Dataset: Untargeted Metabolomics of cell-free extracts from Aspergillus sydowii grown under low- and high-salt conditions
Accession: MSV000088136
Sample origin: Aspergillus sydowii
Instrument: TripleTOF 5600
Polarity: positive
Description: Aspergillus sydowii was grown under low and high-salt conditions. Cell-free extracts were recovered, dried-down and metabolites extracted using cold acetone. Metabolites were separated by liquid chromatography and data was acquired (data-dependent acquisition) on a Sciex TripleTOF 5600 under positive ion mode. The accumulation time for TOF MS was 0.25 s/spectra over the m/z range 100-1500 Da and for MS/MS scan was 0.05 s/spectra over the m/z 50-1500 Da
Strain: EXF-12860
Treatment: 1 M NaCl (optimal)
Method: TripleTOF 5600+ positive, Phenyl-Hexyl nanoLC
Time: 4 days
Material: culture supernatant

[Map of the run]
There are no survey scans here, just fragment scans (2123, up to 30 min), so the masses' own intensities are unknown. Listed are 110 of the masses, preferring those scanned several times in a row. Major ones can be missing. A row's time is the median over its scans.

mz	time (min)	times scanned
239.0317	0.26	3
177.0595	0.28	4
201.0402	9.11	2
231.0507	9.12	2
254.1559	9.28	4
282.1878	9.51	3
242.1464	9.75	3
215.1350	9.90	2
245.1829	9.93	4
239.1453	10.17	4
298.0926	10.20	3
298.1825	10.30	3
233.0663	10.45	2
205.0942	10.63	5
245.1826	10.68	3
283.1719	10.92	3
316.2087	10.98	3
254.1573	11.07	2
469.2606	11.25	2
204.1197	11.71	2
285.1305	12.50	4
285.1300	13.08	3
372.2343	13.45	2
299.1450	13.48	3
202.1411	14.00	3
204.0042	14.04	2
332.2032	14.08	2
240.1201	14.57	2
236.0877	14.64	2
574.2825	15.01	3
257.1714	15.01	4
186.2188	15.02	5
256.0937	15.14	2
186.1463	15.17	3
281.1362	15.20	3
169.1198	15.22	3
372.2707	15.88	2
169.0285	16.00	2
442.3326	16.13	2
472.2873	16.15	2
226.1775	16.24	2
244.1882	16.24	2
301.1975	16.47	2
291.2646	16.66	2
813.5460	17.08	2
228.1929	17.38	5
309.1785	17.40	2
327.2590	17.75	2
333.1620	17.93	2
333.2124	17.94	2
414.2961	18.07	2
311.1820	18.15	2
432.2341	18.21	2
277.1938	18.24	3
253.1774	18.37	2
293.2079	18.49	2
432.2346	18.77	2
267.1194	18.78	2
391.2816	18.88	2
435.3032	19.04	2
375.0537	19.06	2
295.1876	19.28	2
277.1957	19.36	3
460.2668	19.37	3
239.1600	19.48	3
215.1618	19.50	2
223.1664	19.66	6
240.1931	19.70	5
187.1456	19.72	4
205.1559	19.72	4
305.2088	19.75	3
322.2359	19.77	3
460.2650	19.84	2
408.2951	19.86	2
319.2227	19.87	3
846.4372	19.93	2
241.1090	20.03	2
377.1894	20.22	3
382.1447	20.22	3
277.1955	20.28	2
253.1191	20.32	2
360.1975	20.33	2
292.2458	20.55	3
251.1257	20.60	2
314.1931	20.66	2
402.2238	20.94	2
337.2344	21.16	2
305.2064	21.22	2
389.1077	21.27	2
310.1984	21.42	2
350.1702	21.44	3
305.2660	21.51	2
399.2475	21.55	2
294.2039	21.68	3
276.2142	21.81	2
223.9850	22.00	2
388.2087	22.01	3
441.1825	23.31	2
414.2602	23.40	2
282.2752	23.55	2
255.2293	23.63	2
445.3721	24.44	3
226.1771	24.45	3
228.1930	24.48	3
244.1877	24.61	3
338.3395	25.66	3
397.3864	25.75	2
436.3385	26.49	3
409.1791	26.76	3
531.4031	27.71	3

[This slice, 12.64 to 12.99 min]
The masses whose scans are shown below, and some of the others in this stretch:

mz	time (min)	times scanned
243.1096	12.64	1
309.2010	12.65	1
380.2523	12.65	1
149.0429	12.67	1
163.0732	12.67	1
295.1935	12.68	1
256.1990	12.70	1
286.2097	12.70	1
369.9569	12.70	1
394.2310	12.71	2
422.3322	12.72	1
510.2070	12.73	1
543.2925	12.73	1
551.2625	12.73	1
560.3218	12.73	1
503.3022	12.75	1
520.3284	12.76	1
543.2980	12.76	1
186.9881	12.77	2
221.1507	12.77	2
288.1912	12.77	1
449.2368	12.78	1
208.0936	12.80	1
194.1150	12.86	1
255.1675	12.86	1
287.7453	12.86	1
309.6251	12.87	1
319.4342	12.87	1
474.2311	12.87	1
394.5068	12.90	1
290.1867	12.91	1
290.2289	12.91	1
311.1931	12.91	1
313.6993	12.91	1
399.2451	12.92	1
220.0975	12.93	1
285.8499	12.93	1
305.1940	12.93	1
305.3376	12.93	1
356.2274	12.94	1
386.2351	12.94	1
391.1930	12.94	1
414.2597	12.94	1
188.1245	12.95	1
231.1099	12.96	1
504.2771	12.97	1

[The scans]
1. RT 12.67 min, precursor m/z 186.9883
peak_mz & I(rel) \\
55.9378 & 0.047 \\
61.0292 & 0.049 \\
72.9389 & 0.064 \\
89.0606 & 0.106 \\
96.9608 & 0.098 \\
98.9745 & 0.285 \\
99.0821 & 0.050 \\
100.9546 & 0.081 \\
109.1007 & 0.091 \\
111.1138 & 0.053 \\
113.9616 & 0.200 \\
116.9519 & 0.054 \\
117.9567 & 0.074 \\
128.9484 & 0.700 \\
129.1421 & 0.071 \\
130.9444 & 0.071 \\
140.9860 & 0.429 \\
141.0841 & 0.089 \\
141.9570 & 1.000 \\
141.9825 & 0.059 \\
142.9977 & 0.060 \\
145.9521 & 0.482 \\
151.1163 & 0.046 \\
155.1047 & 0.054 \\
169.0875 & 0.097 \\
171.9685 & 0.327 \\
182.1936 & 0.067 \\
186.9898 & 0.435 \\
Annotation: Likely inorganic or metal-containing ion. Estimated probability 0.80.

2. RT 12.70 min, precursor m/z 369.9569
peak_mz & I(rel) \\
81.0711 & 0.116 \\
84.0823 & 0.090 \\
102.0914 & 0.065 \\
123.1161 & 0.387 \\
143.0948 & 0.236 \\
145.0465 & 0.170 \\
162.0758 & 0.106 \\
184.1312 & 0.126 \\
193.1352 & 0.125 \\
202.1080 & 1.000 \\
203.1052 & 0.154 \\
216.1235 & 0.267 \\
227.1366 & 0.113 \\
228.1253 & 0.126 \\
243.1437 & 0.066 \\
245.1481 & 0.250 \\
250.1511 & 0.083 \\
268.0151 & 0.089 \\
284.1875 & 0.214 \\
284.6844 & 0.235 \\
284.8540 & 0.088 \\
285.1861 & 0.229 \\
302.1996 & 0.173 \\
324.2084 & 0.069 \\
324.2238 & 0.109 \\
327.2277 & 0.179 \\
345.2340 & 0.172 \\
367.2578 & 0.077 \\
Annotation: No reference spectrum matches. No formula scored well. Small ions: 84.0823 C5H10N+, 81.0711 C6H9+.

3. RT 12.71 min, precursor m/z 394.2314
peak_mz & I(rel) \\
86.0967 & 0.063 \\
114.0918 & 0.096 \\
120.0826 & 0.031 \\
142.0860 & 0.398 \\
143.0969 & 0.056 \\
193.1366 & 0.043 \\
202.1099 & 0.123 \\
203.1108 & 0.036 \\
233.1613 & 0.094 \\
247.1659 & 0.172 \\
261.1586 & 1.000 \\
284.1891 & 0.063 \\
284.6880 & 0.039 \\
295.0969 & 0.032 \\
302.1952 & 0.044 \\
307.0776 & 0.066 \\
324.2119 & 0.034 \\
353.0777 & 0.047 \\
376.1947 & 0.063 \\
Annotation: C20H32N3O5+; most likely C20H31N3O5 as [M+H]+. No structure assigned. Estimated probability 0.80.
Fragment ions: 86.0967: C5H12N+; 114.0918: C6H12NO+; 142.0860: C7H12NO2+; 247.1659: C11H23N2O4+; 261.1586: C15H21N2O2+; 302.1952: C15H28NO5+ (loss of C5H4N2)

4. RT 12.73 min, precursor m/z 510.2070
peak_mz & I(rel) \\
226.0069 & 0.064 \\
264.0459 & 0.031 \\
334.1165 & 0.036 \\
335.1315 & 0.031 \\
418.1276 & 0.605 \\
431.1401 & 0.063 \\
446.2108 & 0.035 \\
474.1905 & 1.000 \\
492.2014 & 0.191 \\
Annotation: Tentative composition C28H32NO8+. Estimated probability 0.57.
Fragment ions: 474.1905: C28H28NO6+ (loss of 2 H2O); 492.2014: C28H30NO7+ (loss of H2O)

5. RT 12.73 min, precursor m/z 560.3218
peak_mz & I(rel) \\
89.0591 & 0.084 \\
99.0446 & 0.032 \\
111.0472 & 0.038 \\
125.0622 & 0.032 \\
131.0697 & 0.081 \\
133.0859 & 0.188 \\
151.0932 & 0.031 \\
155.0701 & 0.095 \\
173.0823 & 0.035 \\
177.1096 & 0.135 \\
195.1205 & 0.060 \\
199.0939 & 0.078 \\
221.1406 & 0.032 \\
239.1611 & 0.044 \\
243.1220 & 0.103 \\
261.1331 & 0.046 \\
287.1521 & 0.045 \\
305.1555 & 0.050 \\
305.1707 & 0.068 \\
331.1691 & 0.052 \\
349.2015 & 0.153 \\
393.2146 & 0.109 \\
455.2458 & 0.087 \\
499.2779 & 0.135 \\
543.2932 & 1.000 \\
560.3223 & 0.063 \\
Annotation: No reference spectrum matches. Tentative formulas, best first: C26H46N3O10+, score 0.12. Neutral losses: NH3 to 543.2932. Small ions: 89.0591 C4H9O2+.

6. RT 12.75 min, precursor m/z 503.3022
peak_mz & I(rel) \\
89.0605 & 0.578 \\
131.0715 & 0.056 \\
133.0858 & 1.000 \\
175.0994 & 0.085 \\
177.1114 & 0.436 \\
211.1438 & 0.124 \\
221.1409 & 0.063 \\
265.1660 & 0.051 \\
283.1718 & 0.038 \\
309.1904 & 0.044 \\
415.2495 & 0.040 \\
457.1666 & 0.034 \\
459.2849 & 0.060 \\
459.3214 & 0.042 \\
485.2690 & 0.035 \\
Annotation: Formula C22H46O12, ion [M+H]+. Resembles undecaethylene glycol (C(COCCOCCOCCOCCOCCOCCOCCO)OCCOCCOCCO) but not peak for peak; possibly an isomer.
Fragment ions: 89.0605: C4H9O2+; 131.0715: C6H11O3+; 133.0858: C6H13O3+; 177.1114: C8H17O4+; 221.1409: C10H21O5+; 265.1660: C12H25O6+; 459.2849: C20H43O11+ (loss of C2H4O)

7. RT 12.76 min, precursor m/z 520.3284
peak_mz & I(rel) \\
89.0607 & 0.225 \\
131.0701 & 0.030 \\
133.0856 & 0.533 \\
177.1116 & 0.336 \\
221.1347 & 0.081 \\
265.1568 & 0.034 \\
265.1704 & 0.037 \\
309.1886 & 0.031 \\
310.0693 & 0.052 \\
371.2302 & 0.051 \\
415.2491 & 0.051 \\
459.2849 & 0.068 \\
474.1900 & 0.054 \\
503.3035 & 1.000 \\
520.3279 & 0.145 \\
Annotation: Comes out with scan 6, and together they fit one molecule, C22H46O12, as [M+H]+ there and [M+NH4]+ here. The ion is then C22H50NO12+.
Fragment ions: 89.0607: C4H9O2+; 133.0856: C6H13O3+; 177.1116: C8H17O4+; 221.1347: C17H17+; 371.2302: C16H35O9+; 459.2849: C20H43O11+ (loss of C2H7NO); 503.3035: C22H47O12+ (loss of NH3); 520.3279: C22H50NO12+ (precursor)

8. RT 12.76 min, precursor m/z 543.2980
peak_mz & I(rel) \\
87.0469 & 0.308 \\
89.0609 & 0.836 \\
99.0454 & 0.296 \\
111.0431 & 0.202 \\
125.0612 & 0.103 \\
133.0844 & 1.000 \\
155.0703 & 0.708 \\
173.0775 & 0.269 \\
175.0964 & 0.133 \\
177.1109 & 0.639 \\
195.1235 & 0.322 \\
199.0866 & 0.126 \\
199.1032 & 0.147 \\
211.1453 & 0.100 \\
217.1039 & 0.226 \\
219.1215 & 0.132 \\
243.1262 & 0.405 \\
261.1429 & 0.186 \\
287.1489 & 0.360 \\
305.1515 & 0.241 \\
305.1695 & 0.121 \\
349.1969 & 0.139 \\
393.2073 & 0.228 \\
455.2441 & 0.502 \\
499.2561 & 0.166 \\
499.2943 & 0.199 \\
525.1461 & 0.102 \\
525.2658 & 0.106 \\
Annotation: C24H47O13+; most likely C24H46O13 as [M+H]+. No structure assigned. Estimated probability 0.73.
Fragment ions: 89.0609: C4H9O2+; 99.0454: C5H7O2+; 111.0431: C6H7O2+; 125.0612: C7H9O2+; 133.0844: C6H13O3+; 155.0703: C8H11O3+; 175.0964: C8H15O4+; 177.1109: C8H17O4+; 195.1235: C8H19O5+; 217.1039: C17H13+; 219.1215: C10H19O5+; 287.1489: C14H23O6+; 455.2441: C20H39O11+ (loss of C4H8O2)

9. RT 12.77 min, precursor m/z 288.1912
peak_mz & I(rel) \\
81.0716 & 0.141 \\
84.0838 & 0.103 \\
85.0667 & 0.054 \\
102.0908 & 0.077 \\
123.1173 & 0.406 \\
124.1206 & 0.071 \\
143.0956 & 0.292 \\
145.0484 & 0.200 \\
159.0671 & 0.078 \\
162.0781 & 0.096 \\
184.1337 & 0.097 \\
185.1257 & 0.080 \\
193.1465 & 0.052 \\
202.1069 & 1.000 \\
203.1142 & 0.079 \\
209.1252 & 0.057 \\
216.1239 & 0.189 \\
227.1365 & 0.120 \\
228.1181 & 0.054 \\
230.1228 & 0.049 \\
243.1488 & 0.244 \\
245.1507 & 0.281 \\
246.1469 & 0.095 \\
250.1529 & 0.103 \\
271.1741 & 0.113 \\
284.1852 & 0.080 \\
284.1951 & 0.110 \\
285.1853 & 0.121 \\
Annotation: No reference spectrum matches. Tentative formulas, best first: C13H26N3O4+, score 0.21. Small ions: 85.0667 C5H9O+, 81.0716 C6H9+.

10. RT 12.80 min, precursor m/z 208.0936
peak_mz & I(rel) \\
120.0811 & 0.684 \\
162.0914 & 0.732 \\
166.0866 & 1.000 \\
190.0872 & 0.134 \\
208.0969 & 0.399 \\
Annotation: C11H14NO3+; most likely C11H13NO3 as [M+H]+. No structure assigned. Estimated probability 0.86.
Fragment ions: 120.0811: C8H10N+ (loss of C3H4O3); 162.0914: C10H12NO+ (loss of CH2O2); 166.0866: C9H12NO2+ (loss of C2H2O); 190.0872: C11H12NO2+ (loss of H2O); 208.0969: C11H14NO3+ (precursor)

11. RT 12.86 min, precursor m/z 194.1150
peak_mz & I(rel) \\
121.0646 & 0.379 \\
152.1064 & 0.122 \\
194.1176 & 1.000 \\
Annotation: C11H16NO2+; most likely C11H15NO2 as [M+H]+. No structure assigned. Estimated probability 0.92.
Fragment ions: 121.0646: C8H9O+ (loss of C3H7NO); 152.1064: C9H14NO+ (loss of C2H2O); 194.1176: C11H16NO2+ (precursor)
Possible structures for C11H15NO2 [M+H]+ (probability): N-[2-(4-hydroxyphenyl)ethyl]-N-methylacetamide, CC(=O)N(C)CCc1ccc(O)cc1, p=0.36; none of these, p=0.64

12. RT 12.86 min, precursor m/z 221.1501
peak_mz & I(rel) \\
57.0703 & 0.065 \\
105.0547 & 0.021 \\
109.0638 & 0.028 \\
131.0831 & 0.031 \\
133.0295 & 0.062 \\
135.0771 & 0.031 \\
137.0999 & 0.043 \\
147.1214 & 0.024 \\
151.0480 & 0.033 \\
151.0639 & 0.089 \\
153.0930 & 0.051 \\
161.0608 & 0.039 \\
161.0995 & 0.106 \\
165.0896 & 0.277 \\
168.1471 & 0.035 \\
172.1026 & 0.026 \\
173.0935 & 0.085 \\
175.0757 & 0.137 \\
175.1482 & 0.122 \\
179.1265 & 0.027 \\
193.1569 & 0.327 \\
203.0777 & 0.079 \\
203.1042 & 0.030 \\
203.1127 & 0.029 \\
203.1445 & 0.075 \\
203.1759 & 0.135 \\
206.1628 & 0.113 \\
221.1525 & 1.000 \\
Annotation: The ion is C12H22NaO2+. Another ion of the same compound would help confirm this.

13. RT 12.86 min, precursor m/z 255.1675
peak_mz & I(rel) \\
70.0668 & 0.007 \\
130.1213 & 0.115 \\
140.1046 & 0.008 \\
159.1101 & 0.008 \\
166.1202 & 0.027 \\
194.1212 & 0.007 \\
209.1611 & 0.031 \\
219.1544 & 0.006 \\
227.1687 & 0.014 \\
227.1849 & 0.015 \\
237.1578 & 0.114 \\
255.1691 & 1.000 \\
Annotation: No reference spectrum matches. Tentative formulas, best first: C13H23N2O3+, score 0.71. The first would be C13H22N2O3 as [M+H]+. If C13H23N2O3+: peaks explained: 237.1578 C13H21N2O2+, 130.1213 C7H16NO+, 70.0668 C4H8N+. Neutral losses: H2O to 237.1578, CH2O2 to 209.1611.

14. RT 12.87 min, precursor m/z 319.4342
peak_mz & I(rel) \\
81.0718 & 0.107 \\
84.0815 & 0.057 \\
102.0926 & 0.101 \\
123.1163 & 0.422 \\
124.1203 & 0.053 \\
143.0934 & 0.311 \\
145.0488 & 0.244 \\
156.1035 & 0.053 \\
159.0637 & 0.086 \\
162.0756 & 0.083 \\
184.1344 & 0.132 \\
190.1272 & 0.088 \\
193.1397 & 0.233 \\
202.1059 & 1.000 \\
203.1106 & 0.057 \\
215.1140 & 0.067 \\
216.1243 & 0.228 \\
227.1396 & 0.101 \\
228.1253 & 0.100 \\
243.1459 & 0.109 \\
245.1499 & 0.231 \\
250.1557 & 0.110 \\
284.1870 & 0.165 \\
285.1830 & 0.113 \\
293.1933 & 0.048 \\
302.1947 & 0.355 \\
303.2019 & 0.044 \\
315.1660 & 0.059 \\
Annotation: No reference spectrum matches. No formula scored well. Small ions: 84.0815 C5H10N+, 81.0718 C6H9+.

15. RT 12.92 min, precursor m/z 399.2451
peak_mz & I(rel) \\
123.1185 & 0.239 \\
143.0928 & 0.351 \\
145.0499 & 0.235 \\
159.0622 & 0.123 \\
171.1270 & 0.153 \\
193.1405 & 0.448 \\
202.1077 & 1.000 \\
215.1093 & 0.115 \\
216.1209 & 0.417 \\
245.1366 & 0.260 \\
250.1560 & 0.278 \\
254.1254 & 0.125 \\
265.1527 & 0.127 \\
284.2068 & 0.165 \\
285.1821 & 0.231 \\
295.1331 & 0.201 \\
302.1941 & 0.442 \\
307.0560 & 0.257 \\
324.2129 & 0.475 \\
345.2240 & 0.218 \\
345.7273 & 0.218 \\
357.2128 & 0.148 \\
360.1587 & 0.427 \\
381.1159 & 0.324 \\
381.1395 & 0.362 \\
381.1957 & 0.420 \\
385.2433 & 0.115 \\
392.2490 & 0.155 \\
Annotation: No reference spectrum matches. No formula scored well. Neutral losses: C2H5NO2 to 324.2129. Small ions: 123.1185 C9H15+.

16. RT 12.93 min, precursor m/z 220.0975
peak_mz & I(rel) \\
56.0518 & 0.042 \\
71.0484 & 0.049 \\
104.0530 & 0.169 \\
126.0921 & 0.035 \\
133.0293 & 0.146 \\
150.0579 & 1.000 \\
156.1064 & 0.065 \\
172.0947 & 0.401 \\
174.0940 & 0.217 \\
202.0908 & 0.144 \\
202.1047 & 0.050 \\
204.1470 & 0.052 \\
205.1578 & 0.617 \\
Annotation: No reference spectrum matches. No formula scored well. Neutral losses: CH2O2 to 174.0940, CH4S to 172.0947.

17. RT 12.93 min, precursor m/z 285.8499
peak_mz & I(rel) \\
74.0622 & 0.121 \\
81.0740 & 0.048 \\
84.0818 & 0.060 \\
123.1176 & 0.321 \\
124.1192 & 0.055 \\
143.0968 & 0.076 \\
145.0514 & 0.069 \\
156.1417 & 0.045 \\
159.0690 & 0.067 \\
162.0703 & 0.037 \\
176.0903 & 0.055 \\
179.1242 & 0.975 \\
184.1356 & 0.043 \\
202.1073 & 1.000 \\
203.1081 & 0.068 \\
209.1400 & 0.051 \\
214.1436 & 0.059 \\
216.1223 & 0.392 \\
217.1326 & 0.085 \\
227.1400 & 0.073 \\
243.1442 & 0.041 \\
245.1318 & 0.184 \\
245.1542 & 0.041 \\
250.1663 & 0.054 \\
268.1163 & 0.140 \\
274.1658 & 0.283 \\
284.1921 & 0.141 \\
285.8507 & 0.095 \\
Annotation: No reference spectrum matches. No formula scored well. Small ions: 84.0818 C5H10N+.

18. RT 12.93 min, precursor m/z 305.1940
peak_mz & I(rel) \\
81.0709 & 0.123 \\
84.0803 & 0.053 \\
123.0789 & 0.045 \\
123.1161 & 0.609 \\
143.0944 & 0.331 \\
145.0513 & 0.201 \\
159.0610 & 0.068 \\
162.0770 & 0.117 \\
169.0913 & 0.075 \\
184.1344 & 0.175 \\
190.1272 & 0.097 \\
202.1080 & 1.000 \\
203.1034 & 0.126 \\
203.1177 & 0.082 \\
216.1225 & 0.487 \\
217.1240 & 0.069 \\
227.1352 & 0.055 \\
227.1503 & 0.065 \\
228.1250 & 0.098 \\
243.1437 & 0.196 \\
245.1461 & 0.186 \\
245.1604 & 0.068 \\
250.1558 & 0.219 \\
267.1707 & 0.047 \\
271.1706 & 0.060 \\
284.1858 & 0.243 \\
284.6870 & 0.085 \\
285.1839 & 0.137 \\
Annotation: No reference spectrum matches. No formula scored well. Small ions: 84.0803 C5H10N+, 81.0709 C6H9+.

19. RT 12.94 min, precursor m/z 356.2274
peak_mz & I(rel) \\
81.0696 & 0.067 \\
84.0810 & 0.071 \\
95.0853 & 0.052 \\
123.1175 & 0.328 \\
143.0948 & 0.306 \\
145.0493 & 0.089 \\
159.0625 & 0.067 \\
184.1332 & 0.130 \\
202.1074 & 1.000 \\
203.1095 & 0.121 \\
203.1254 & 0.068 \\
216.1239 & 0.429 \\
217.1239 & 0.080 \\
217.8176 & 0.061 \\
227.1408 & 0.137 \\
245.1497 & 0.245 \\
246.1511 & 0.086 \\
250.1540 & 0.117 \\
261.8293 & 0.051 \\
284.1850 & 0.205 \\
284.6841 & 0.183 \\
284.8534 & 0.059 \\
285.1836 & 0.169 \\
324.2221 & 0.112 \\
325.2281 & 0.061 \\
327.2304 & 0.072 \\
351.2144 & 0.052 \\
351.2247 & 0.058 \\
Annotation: Tentative composition C15H34NO8+. This spectrum alone may not be enough to confirm it. Some main peaks are unassigned, so the spectrum may be mixed.

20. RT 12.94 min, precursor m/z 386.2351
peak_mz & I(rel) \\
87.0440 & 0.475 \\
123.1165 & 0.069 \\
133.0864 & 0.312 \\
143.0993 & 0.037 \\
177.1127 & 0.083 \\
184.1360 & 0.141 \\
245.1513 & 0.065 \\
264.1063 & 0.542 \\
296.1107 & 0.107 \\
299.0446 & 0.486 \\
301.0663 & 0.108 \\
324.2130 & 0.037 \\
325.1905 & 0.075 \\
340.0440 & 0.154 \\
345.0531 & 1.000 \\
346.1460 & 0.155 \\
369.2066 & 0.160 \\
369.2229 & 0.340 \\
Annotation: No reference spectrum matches. No formula scored well. Neutral losses: NH3 to 369.2066. Small ions: 87.0440 C4H7O2+.

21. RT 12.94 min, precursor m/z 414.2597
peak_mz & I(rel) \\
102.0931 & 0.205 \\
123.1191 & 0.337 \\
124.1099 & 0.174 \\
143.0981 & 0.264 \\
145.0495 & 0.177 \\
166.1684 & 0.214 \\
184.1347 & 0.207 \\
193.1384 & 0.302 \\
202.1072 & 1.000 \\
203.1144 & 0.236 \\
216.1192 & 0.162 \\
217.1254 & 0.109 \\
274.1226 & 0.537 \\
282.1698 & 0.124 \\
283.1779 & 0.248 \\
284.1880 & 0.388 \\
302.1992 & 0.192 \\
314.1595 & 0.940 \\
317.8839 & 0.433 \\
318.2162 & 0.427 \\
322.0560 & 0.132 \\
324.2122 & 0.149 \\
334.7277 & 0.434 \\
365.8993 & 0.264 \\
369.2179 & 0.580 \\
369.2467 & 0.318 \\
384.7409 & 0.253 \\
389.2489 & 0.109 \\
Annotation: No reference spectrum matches. No formula scored well. Small ions: 102.0931 C5H12NO+.

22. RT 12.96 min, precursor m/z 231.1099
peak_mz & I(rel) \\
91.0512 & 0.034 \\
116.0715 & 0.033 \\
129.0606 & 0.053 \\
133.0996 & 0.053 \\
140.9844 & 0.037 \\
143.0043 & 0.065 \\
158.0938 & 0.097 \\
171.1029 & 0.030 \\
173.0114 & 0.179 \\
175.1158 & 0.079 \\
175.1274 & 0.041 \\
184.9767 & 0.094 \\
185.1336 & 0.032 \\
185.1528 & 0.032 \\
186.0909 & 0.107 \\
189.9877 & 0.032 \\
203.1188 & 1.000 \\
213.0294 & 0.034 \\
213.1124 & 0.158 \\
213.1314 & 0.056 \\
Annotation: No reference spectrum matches. Tentative formulas, best first: C13H15N2O2+, score 0.11.

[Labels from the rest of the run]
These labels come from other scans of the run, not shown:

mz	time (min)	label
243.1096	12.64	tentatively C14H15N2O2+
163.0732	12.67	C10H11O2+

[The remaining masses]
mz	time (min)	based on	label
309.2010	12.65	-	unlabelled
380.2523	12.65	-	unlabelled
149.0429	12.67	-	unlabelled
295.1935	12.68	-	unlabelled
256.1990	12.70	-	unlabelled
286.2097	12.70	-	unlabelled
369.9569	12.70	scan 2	unlabelled
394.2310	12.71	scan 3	probably C20H31N3O5 [M+H]+
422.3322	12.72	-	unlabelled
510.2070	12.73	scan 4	tentatively C28H32NO8+
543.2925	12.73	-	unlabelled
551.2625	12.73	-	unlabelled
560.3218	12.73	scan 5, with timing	probably [M+NH4]+ of the molecule that gives 543.2980 (C24H46O13)
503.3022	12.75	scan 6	tentatively undecaethylene glycol or an isomer, C22H46O12 [M+H]+, usually a lab contaminant
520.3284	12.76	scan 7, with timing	probably [M+NH4]+ of the molecule that gives 503.3022 (tentatively undecaethylene glycol or an isomer), usually a lab contaminant
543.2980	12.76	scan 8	probably C24H46O13 [M+H]+
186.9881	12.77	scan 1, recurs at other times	probably an inorganic or metal-containing ion (perhaps background, or a peak's tail)
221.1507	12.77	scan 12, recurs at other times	probably C12H22NaO2+ (perhaps background, or a peak's tail)
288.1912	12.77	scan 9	unlabelled
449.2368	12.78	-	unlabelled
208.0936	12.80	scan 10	probably C11H13NO3 [M+H]+
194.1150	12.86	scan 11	probably C11H15NO2 [M+H]+
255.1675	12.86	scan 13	unlabelled
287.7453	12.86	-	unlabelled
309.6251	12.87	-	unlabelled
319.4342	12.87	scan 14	unlabelled
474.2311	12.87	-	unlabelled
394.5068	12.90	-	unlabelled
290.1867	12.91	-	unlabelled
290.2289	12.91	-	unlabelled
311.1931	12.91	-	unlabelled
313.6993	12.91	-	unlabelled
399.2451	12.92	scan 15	unlabelled
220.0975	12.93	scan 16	unlabelled
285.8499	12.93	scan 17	unlabelled
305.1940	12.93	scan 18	unlabelled
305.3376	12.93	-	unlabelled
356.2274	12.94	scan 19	tentatively C15H34NO8+ (the spectrum may be mixed)
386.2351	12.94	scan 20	unlabelled
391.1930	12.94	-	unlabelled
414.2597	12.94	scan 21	unlabelled
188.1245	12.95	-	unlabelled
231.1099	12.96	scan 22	unlabelled
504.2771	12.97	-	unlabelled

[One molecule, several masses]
- At 12.75 min, 2 masses probably come from one molecule, tentatively undecaethylene glycol or an isomer (C22H46O12), usually a lab contaminant: 503.3022 [M+H]+ and 520.3284 [M+NH4]+.
- At 12.76 min, 2 masses probably come from one molecule, C24H46O13: 543.2980 [M+H]+ and 560.3218 [M+NH4]+.